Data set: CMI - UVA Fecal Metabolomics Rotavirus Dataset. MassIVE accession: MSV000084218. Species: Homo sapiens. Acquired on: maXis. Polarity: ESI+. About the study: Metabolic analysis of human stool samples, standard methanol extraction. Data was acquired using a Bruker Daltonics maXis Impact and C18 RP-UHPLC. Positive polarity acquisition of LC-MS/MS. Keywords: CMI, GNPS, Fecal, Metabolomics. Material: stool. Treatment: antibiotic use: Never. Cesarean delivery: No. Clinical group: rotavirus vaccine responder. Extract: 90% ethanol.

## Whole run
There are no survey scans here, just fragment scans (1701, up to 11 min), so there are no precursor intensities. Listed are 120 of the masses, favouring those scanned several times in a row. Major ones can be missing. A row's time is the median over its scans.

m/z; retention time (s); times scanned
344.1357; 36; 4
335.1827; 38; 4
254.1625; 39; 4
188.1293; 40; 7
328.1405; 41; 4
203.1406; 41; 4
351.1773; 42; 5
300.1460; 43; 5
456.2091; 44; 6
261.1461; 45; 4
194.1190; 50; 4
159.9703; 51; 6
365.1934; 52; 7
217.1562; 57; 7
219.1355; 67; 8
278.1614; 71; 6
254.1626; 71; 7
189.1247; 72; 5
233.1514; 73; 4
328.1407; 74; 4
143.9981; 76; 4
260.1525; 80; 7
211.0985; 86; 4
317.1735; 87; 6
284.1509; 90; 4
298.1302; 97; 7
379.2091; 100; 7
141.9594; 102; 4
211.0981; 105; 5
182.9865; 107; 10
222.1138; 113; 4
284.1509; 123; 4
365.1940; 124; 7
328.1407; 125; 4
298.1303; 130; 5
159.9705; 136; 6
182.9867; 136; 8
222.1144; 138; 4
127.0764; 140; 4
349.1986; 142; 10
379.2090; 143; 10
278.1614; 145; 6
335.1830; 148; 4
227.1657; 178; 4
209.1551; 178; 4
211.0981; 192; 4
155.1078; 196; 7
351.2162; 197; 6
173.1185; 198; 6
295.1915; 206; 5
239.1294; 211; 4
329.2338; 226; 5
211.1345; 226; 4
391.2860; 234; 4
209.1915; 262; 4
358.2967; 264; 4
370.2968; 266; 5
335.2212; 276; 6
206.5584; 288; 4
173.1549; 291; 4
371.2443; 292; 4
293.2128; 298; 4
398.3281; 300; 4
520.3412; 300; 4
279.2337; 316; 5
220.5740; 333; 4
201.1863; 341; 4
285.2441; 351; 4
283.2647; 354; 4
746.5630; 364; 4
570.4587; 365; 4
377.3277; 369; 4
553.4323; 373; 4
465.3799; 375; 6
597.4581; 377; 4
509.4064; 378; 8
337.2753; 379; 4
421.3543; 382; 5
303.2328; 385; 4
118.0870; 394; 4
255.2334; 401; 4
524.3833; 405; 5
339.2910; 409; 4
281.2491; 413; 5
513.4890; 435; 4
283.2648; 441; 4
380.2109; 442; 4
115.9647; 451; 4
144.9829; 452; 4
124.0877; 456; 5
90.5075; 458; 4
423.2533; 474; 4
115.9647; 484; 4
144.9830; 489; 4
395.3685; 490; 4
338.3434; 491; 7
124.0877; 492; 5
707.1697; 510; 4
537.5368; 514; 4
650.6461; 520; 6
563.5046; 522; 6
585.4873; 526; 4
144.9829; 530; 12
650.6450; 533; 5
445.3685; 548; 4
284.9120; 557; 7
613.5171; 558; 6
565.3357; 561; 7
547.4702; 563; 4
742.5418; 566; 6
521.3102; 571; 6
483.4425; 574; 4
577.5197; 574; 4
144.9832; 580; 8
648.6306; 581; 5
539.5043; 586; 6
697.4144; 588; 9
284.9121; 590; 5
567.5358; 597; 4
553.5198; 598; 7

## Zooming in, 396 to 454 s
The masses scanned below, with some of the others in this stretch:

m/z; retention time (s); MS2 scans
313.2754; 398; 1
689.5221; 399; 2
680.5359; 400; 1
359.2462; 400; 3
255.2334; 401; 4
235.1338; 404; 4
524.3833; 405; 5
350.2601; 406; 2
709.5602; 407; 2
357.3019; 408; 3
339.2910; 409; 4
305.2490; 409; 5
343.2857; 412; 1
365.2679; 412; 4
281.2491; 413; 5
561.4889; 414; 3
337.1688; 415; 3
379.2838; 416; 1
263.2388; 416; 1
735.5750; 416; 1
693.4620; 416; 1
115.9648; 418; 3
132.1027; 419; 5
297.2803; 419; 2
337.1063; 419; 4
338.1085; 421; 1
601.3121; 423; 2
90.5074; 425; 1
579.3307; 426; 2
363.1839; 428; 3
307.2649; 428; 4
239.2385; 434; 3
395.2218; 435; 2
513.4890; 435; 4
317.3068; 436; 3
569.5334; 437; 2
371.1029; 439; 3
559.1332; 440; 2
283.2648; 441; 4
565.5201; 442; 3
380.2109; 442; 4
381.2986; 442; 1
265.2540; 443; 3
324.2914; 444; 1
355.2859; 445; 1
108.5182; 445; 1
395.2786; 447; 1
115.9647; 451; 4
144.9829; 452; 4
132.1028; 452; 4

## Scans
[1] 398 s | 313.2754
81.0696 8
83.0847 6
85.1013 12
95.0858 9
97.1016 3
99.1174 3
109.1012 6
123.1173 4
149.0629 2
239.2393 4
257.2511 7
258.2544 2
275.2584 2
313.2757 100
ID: Ion formula C19H37O3+; adduct and structure open. (p = 1.00).
Peaks: 313.2757 precursor; 275.2584 C16H35O3+ (loss of C3H2); 239.2393 C16H31O+ (loss of C3H6O2); 123.1173 C9H15+ (loss of C10H22O3); 109.1012 C8H13+; 99.1174 C7H15+; 97.1016 C7H13+; 95.0858 C7H11+; 85.1013 C6H13+; 81.0696 C6H9+

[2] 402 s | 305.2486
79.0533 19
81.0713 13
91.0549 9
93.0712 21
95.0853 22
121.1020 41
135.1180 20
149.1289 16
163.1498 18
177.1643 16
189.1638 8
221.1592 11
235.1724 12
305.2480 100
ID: Ion formula C20H33O2+; adduct and structure open. (p = 1.00).
Peaks: 305.2480 precursor; 177.1643 C13H21+ (loss of C7H12O2); 163.1498 C12H19+ (loss of C8H14O2); 135.1180 C10H15+ (loss of C10H18O2); 121.1020 C9H13+ (loss of C11H20O2); 95.0853 C7H11+; 93.0712 C7H9+; 91.0549 C7H7+; 81.0713 C6H9+

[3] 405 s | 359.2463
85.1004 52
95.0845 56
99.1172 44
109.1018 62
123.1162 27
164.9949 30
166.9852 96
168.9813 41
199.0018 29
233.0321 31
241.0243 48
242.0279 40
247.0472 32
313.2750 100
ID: By mass alone: 109.1018 C8H13+, 99.1172 C7H15+.

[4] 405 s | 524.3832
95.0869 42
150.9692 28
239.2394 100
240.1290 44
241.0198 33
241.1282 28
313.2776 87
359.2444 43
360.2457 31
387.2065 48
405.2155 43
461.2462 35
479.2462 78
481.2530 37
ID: By mass alone: 95.0869 C7H11+.

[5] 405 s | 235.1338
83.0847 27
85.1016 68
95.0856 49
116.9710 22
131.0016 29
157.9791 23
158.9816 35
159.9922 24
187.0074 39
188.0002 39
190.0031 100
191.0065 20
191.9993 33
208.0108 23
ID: Tentative composition C14H19O3+. Much of the strong signal is not assigned to this ion.

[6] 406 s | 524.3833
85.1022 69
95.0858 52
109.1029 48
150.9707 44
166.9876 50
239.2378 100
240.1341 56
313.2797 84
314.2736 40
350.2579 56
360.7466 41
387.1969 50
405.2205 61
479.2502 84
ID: By mass alone: 95.0858 C7H11+, 85.1022 C6H13+.

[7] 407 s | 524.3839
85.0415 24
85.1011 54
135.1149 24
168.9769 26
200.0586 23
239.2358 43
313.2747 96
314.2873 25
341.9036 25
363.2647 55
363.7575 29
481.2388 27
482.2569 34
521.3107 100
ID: By mass alone: 85.1011 C6H13+.

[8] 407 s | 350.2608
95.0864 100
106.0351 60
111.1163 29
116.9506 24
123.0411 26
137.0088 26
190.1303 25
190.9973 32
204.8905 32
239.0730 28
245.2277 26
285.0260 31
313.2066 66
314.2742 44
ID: Tentative composition C23H32N3+. Much of the strong signal is not assigned to this ion.

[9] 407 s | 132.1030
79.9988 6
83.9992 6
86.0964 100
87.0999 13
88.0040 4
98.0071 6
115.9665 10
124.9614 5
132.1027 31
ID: Tentatively Leucine, CC(C)CC(N)C(=O)O or a related isomer (C6H13NO2, [M+H]+). (p = 0.51). Class: Carboxylic acids and derivatives.
Peaks: 132.1027 precursor; 86.0964 C5H12N+ (loss of CH2O2)

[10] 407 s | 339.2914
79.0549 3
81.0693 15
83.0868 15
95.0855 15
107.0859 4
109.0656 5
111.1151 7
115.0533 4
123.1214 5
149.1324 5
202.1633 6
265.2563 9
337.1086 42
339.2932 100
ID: Tentative composition C21H39O3+.

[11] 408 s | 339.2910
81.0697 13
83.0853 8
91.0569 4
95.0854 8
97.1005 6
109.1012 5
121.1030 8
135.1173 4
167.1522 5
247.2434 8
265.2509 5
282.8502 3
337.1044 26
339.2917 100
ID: Ion formula C21H39O3+; adduct and structure open. A better scan would help confirm this.

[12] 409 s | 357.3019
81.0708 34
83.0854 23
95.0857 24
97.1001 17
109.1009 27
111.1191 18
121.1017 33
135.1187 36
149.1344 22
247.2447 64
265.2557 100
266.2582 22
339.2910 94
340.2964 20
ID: MG 18:1, C21H40O4, [M+H]+ (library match). The chain is known only by its carbons and double bonds.
Peaks: 339.2910 C21H39O3+ (loss of H2O); 247.2447 C18H31+; 121.1017 C9H13+; 109.1009 C8H13+; 95.0857 C7H11+; 83.0854 C6H11+; 81.0708 C6H9+

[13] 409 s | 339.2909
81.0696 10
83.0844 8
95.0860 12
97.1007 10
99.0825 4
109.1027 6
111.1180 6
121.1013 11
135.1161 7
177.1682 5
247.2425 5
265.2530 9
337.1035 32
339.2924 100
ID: Comes out with scan 12, and the two masses fit one molecule, C21H40O4, as [M+H]+ there and [M+H-H2O]+ here. So this ion is probably C21H39O3+.

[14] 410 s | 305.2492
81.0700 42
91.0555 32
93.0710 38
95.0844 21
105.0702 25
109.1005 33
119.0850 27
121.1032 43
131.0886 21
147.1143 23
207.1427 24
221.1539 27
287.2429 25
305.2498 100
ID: Ion formula C20H33O2+; adduct and structure open.

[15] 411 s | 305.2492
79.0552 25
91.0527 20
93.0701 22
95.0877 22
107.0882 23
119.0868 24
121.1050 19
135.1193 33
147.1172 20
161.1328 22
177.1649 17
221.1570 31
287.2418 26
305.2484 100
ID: Ion formula C20H33O2+; adduct and structure open.

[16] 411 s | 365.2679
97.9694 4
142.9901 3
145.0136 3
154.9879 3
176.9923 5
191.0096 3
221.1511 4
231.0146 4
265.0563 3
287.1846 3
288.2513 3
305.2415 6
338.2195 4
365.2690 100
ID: Tentative composition C20H38NaO4+. This ion alone may not settle the call.

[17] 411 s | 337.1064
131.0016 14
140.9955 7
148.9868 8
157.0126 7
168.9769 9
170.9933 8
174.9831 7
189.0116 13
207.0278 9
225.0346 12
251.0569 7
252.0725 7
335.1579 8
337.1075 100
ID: Tentative composition C18H18NaO5+. A better scan would help confirm this.

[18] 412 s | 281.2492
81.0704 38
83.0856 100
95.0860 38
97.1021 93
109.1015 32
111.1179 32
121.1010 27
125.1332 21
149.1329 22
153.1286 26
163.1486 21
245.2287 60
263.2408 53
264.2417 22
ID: Likely formula C18H32O2 ([M+H]+, ion C18H33O2+). (p = 0.82). Class: Fatty Acyls.
Peaks: 245.2287 C18H29+ (loss of 2 H2O); 163.1486 C12H19+ (loss of C6H14O2); 153.1286 C10H17O+ (loss of C8H16O); 149.1329 C11H17+ (loss of C7H16O2); 125.1332 C9H17+ (loss of C9H16O2); 121.1010 C9H13+ (loss of C9H20O2); 111.1179 C8H15+ (loss of C10H18O2); 109.1015 C8H13+ (loss of C10H20O2); 97.1021 C7H13+ (loss of C11H20O2); 95.0860 C7H11+ (loss of C11H22O2); 83.0856 C6H11+ (loss of C12H22O2); 81.0704 C6H9+

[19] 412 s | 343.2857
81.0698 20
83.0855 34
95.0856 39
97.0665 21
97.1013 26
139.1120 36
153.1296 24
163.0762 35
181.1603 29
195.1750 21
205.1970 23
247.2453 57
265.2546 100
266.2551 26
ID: Likely formula C20H38O4 ([M+H]+, ion C20H39O4+). (p = 0.95).
Structure candidates for C20H38O4 [M+H]+, most likely first: 9-acetyloxyoctadecanoic acid, CCCCCCCCCC(CCCCCCCC(=O)O)OC(C)=O: 0.07; 12-acetyloxyoctadecanoic acid, CCCCCCC(CCCCCCCCCCC(=O)O)OC(C)=O: 0.05; none of these: 0.88
Peaks: 265.2546 C18H33O+ (loss of C2H6O3); 195.1750 C13H23O+ (loss of C7H16O3); 181.1603 C12H21O+ (loss of C8H18O3); 139.1120 C9H15O+; 97.1013 C7H13+; 95.0856 C7H11+; 83.0855 C6H11+; 81.0698 C6H9+

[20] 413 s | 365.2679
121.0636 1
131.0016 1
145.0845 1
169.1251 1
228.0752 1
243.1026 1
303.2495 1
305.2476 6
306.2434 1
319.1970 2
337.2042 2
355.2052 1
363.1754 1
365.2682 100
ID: Elutes with scan 19, and the two masses fit one molecule, C20H38O4, as [M+H]+ there and [M+Na]+ here. That would make the ion C20H38NaO4+.

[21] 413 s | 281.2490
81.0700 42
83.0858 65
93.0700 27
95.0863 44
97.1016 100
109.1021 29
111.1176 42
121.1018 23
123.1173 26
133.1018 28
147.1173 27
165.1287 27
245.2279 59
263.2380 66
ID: Likely formula C18H32O2 ([M+H]+, ion C18H33O2+). (p = 0.83). Class: Fatty Acyls.
Peaks: 263.2380 C18H31O+ (loss of H2O); 245.2279 C18H29+ (loss of 2 H2O); 165.1287 C11H17O+ (loss of C7H16O); 147.1173 C11H15+; 133.1018 C10H13+; 123.1173 C9H15+ (loss of C9H18O2); 121.1018 C9H13+ (loss of C9H20O2); 111.1176 C8H15+ (loss of C10H18O2); 109.1021 C8H13+ (loss of C10H20O2); 97.1016 C7H13+ (loss of C11H20O2); 95.0863 C7H11+ (loss of C11H22O2); 93.0700 C7H9+ (loss of C11H24O2); 83.0858 C6H11+ (loss of C12H22O2); 81.0700 C6H9+

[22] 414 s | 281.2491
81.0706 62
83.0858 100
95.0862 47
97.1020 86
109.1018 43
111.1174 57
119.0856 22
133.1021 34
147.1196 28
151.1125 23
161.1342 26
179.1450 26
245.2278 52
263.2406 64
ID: Likely formula C18H32O2 ([M+H]+, ion C18H33O2+). (p = 0.83). Class: Fatty Acyls.
Peaks: 245.2278 C18H29+ (loss of 2 H2O); 179.1450 C12H19O+ (loss of C6H14O); 151.1125 C10H15O+ (loss of C8H18O); 133.1021 C10H13+; 119.0856 C9H11+; 111.1174 C8H15+ (loss of C10H18O2); 109.1018 C8H13+ (loss of C10H20O2); 97.1020 C7H13+ (loss of C11H20O2); 95.0862 C7H11+ (loss of C11H22O2); 83.0858 C6H11+ (loss of C12H22O2); 81.0706 C6H9+

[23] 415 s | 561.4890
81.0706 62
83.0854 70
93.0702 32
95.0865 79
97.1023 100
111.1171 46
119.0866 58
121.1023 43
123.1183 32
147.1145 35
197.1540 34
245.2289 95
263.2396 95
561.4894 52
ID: Elutes with scan 18, and the two masses fit one molecule, C18H32O2, as [M+H]+ there and [2M+H]+ here. That would make the ion C36H65O4+.
Peaks: 561.4894 precursor; 263.2396 C18H31O+; 245.2289 C18H29+; 197.1540 C12H21O2+; 123.1183 C9H15+; 121.1023 C9H13+; 119.0866 C9H11+; 111.1171 C8H15+; 97.1023 C7H13+; 95.0865 C7H11+; 93.0702 C7H9+; 83.0854 C6H11+; 81.0706 C6H9+

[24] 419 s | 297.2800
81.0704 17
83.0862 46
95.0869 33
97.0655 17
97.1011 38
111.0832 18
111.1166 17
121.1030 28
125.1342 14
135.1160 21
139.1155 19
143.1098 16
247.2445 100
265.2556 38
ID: Ion formula C19H37O2+; adduct and structure open. (p = 1.00).
Peaks: 247.2445 C18H31+; 111.1166 C8H15+ (loss of C11H22O2); 97.1011 C7H13+; 97.0655 C6H9O+; 95.0869 C7H11+; 83.0862 C6H11+; 81.0704 C6H9+

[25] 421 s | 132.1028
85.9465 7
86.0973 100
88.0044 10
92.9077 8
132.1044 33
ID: Likely formula C6H13NO2 ([M+H]+, ion C6H14NO2+). (p = 0.93). Class: Carboxylic acids and derivatives.
Structure candidates for C6H13NO2 [M+H]+, most likely first: Isoleucine, CCC(C)C(N)C(=O)O: 0.07; Leucine, CC(C)CC(N)C(=O)O: 0.06; none of these: 0.87
Peaks: 86.0973 C5H12N+ (loss of CH2O2)

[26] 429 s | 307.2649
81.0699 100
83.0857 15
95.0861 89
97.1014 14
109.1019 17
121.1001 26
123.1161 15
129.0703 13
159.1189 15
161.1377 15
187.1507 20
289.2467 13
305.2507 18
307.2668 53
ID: Ion formula C20H35O2+; adduct and structure open. (p = 1.00).
Peaks: 307.2668 precursor; 129.0703 C10H9+; 109.1019 C8H13+ (loss of C12H22O2); 97.1014 C7H13+; 95.0861 C7H11+; 83.0857 C6H11+; 81.0699 C6H9+

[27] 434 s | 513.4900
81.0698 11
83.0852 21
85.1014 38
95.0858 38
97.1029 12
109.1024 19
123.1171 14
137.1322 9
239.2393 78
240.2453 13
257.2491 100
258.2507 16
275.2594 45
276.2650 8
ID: Ion formula C32H65O4+; adduct and structure open. (p = 1.00).
Peaks: 275.2594 C16H35O3+; 257.2491 C16H33O2+; 239.2393 C16H31O+; 123.1171 C9H15+; 109.1024 C8H13+; 95.0858 C7H11+; 85.1014 C6H13+; 83.0852 C6H11+; 81.0698 C6H9+

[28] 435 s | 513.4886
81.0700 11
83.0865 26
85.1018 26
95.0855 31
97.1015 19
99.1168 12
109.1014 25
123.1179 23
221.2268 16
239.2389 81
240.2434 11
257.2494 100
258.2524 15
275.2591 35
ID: Ion formula C32H65O4+; adduct and structure open. (p = 1.00). Class: Fatty Acyls.
Peaks: 275.2591 C16H35O3+; 257.2494 C16H33O2+; 239.2389 C16H31O+; 221.2268 C16H29+; 123.1179 C9H15+; 109.1014 C8H13+; 99.1168 C7H15+; 97.1015 C7H13+; 95.0855 C7H11+; 85.1018 C6H13+; 83.0865 C6H11+; 81.0700 C6H9+

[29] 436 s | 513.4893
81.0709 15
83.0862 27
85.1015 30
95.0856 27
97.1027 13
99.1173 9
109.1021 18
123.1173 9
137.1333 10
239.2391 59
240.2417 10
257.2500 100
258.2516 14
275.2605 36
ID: Ion formula C32H65O4+; adduct and structure open. (p = 1.00). Class: Fatty Acyls.
Peaks: 275.2605 C16H35O3+; 257.2500 C16H33O2+; 239.2391 C16H31O+; 137.1333 C10H17+; 123.1173 C9H15+; 109.1021 C8H13+; 99.1173 C7H15+; 97.1027 C7H13+; 95.0856 C7H11+; 85.1015 C6H13+; 83.0862 C6H11+; 81.0709 C6H9+

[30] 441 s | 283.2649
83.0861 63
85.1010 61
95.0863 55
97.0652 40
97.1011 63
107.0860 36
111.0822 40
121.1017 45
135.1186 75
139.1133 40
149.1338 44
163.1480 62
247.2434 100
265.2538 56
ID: Ion formula C18H35O2+; adduct and structure open. (p = 1.00).
Peaks: 265.2538 C18H33O+ (loss of H2O); 247.2434 C18H31+ (loss of 2 H2O); 149.1338 C11H17+; 139.1133 C9H15O+ (loss of C9H20O); 135.1186 C10H15+; 121.1017 C9H13+; 107.0860 C8H11+; 97.1011 C7H13+ (loss of C11H22O2); 97.0652 C6H9O+ (loss of C12H26O); 95.0863 C7H11+ (loss of C11H24O2); 85.1010 C6H13+ (loss of C12H22O2); 83.0861 C6H11+

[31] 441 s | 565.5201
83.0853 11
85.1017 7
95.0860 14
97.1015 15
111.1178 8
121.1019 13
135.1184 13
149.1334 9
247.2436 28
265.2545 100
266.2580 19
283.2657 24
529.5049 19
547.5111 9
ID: Ion formula C36H69O4+; adduct and structure open. (p = 1.00). Class: Fatty Acyls.
Peaks: 547.5111 C36H67O3+ (loss of H2O); 283.2657 C18H35O2+; 265.2545 C18H33O+; 247.2436 C18H31+; 149.1334 C11H17+; 135.1184 C10H15+; 121.1019 C9H13+; 111.1178 C8H15+; 97.1015 C7H13+; 95.0860 C7H11+; 85.1017 C6H13+; 83.0853 C6H11+

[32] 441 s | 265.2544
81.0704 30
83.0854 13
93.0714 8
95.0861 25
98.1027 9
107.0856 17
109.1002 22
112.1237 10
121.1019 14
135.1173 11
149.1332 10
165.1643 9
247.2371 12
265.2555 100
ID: Ion formula C18H33O+; adduct and structure open. (p = 1.00).
Peaks: 265.2555 precursor; 165.1643 C12H21+ (loss of C6H12O); 149.1332 C11H17+ (loss of C7H16O); 135.1173 C10H15+ (loss of C8H18O); 121.1019 C9H13+ (loss of C9H20O); 107.0856 C8H11+ (loss of C10H22O); 95.0861 C7H11+ (loss of C11H22O); 93.0714 C7H9+ (loss of C11H24O); 83.0854 C6H11+ (loss of C12H22O); 81.0704 C6H9+ (loss of C12H24O)

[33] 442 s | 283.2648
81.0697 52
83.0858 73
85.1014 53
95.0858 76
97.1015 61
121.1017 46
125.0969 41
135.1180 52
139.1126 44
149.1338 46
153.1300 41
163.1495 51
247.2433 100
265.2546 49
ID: Ion formula C18H35O2+; adduct and structure open. (p = 1.00).
Peaks: 265.2546 C18H33O+ (loss of H2O); 247.2433 C18H31+ (loss of 2 H2O); 149.1338 C11H17+; 139.1126 C9H15O+ (loss of C9H20O); 135.1180 C10H15+; 125.0969 C8H13O+ (loss of C10H22O); 121.1017 C9H13+; 97.1015 C7H13+ (loss of C11H22O2); 95.0858 C7H11+ (loss of C11H24O2); 85.1014 C6H13+ (loss of C12H22O2); 83.0858 C6H11+; 81.0697 C6H9+

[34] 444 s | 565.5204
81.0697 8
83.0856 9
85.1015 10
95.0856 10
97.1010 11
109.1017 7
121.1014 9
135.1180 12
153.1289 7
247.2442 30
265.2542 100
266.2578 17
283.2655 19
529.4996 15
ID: Ion formula C36H69O4+; adduct and structure open. (p = 1.00). Class: Fatty Acyls.
Peaks: 529.4996 C36H65O2+ (loss of 2 H2O); 283.2655 C18H35O2+; 265.2542 C18H33O+; 247.2442 C18H31+; 153.1289 C10H17O+; 135.1180 C10H15+; 121.1014 C9H13+; 109.1017 C8H13+; 97.1010 C7H13+; 95.0856 C7H11+; 85.1015 C6H13+; 83.0856 C6H11+; 81.0697 C6H9+

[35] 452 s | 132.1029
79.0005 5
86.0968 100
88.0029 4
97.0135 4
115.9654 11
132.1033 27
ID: Likely formula C6H13NO2 ([M+H]+, ion C6H14NO2+). (p = 0.96). Class: Carboxylic acids and derivatives.
Structure candidates for C6H13NO2 [M+H]+, most likely first: Leucine, CC(C)CC(N)C(=O)O: 0.13; Isoleucine, CCC(C)C(N)C(=O)O: 0.06; Norleucine, CCCCC(N)C(=O)O: 0.04; none of these: 0.77
Peaks: 132.1033 precursor; 86.0968 C5H12N+ (loss of CH2O2)

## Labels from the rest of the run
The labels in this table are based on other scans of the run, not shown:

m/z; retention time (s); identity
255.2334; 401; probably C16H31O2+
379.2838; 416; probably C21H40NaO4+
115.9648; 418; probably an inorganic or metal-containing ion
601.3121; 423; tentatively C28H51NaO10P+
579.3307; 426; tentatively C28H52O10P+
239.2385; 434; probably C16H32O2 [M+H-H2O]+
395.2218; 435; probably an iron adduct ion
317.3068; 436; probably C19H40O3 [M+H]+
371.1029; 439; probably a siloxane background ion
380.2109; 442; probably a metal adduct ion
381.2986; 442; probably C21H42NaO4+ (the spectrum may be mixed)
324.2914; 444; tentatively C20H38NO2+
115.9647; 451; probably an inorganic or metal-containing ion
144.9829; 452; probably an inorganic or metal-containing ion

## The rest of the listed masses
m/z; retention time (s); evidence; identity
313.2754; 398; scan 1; C19H37O3+
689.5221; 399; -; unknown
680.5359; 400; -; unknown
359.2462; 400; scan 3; unknown
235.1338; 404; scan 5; tentatively C14H19O3+ (the spectrum may be mixed)
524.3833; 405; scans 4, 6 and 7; unknown
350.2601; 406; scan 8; tentatively C23H32N3+ (the spectrum may be mixed)
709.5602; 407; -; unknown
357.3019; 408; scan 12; putatively MG 18:1, C21H40O4 [M+H]+
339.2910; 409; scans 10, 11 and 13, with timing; probably [M+H-H2O]+ of the molecule that gives 357.3019 (putatively MG 18:1)
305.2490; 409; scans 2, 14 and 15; C20H33O2+
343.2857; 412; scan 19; probably C20H38O4 [M+H]+
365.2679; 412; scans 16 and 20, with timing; probably [M+Na]+ of the molecule that gives 343.2857 (C20H38O4)
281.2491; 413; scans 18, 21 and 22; probably C18H32O2 [M+H]+
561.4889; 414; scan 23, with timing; probably [2M+H]+ of the molecule that gives 281.2491 (C18H32O2)
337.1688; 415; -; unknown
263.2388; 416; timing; probably [M+H-H2O]+ of the molecule that gives 281.2491 (C18H32O2)
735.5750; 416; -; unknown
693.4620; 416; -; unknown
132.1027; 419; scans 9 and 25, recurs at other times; tentatively Leucine or an isomer, C6H13NO2 [M+H]+ (perhaps background, or a peak's tail)
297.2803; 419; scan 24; C19H37O2+
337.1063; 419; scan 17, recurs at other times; tentatively C18H18NaO5+ (perhaps background, or a peak's tail)
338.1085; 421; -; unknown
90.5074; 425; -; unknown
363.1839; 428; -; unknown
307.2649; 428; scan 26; C20H35O2+
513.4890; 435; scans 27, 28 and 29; C32H65O4+
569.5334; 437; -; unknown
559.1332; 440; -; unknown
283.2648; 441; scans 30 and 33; C18H35O2+
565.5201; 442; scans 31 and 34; C36H69O4+
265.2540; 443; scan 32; C18H33O+
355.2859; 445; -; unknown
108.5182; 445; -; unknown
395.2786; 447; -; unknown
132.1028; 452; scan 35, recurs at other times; probably C6H13NO2 [M+H]+ (perhaps background, or a peak's tail)

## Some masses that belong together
- At 408 s, 2 masses probably come from one molecule, putatively MG 18:1 (C21H40O4): 357.3019 [M+H]+ and 339.2910 [M+H-H2O]+.
- At 412 s, 2 masses probably come from one molecule, C20H38O4: 343.2857 [M+H]+ and 365.2679 [M+Na]+.
- At 413 s, 3 masses probably come from one molecule, C18H32O2: 281.2491 [M+H]+, 263.2388 [M+H-H2O]+ and 561.4889 [2M+H]+.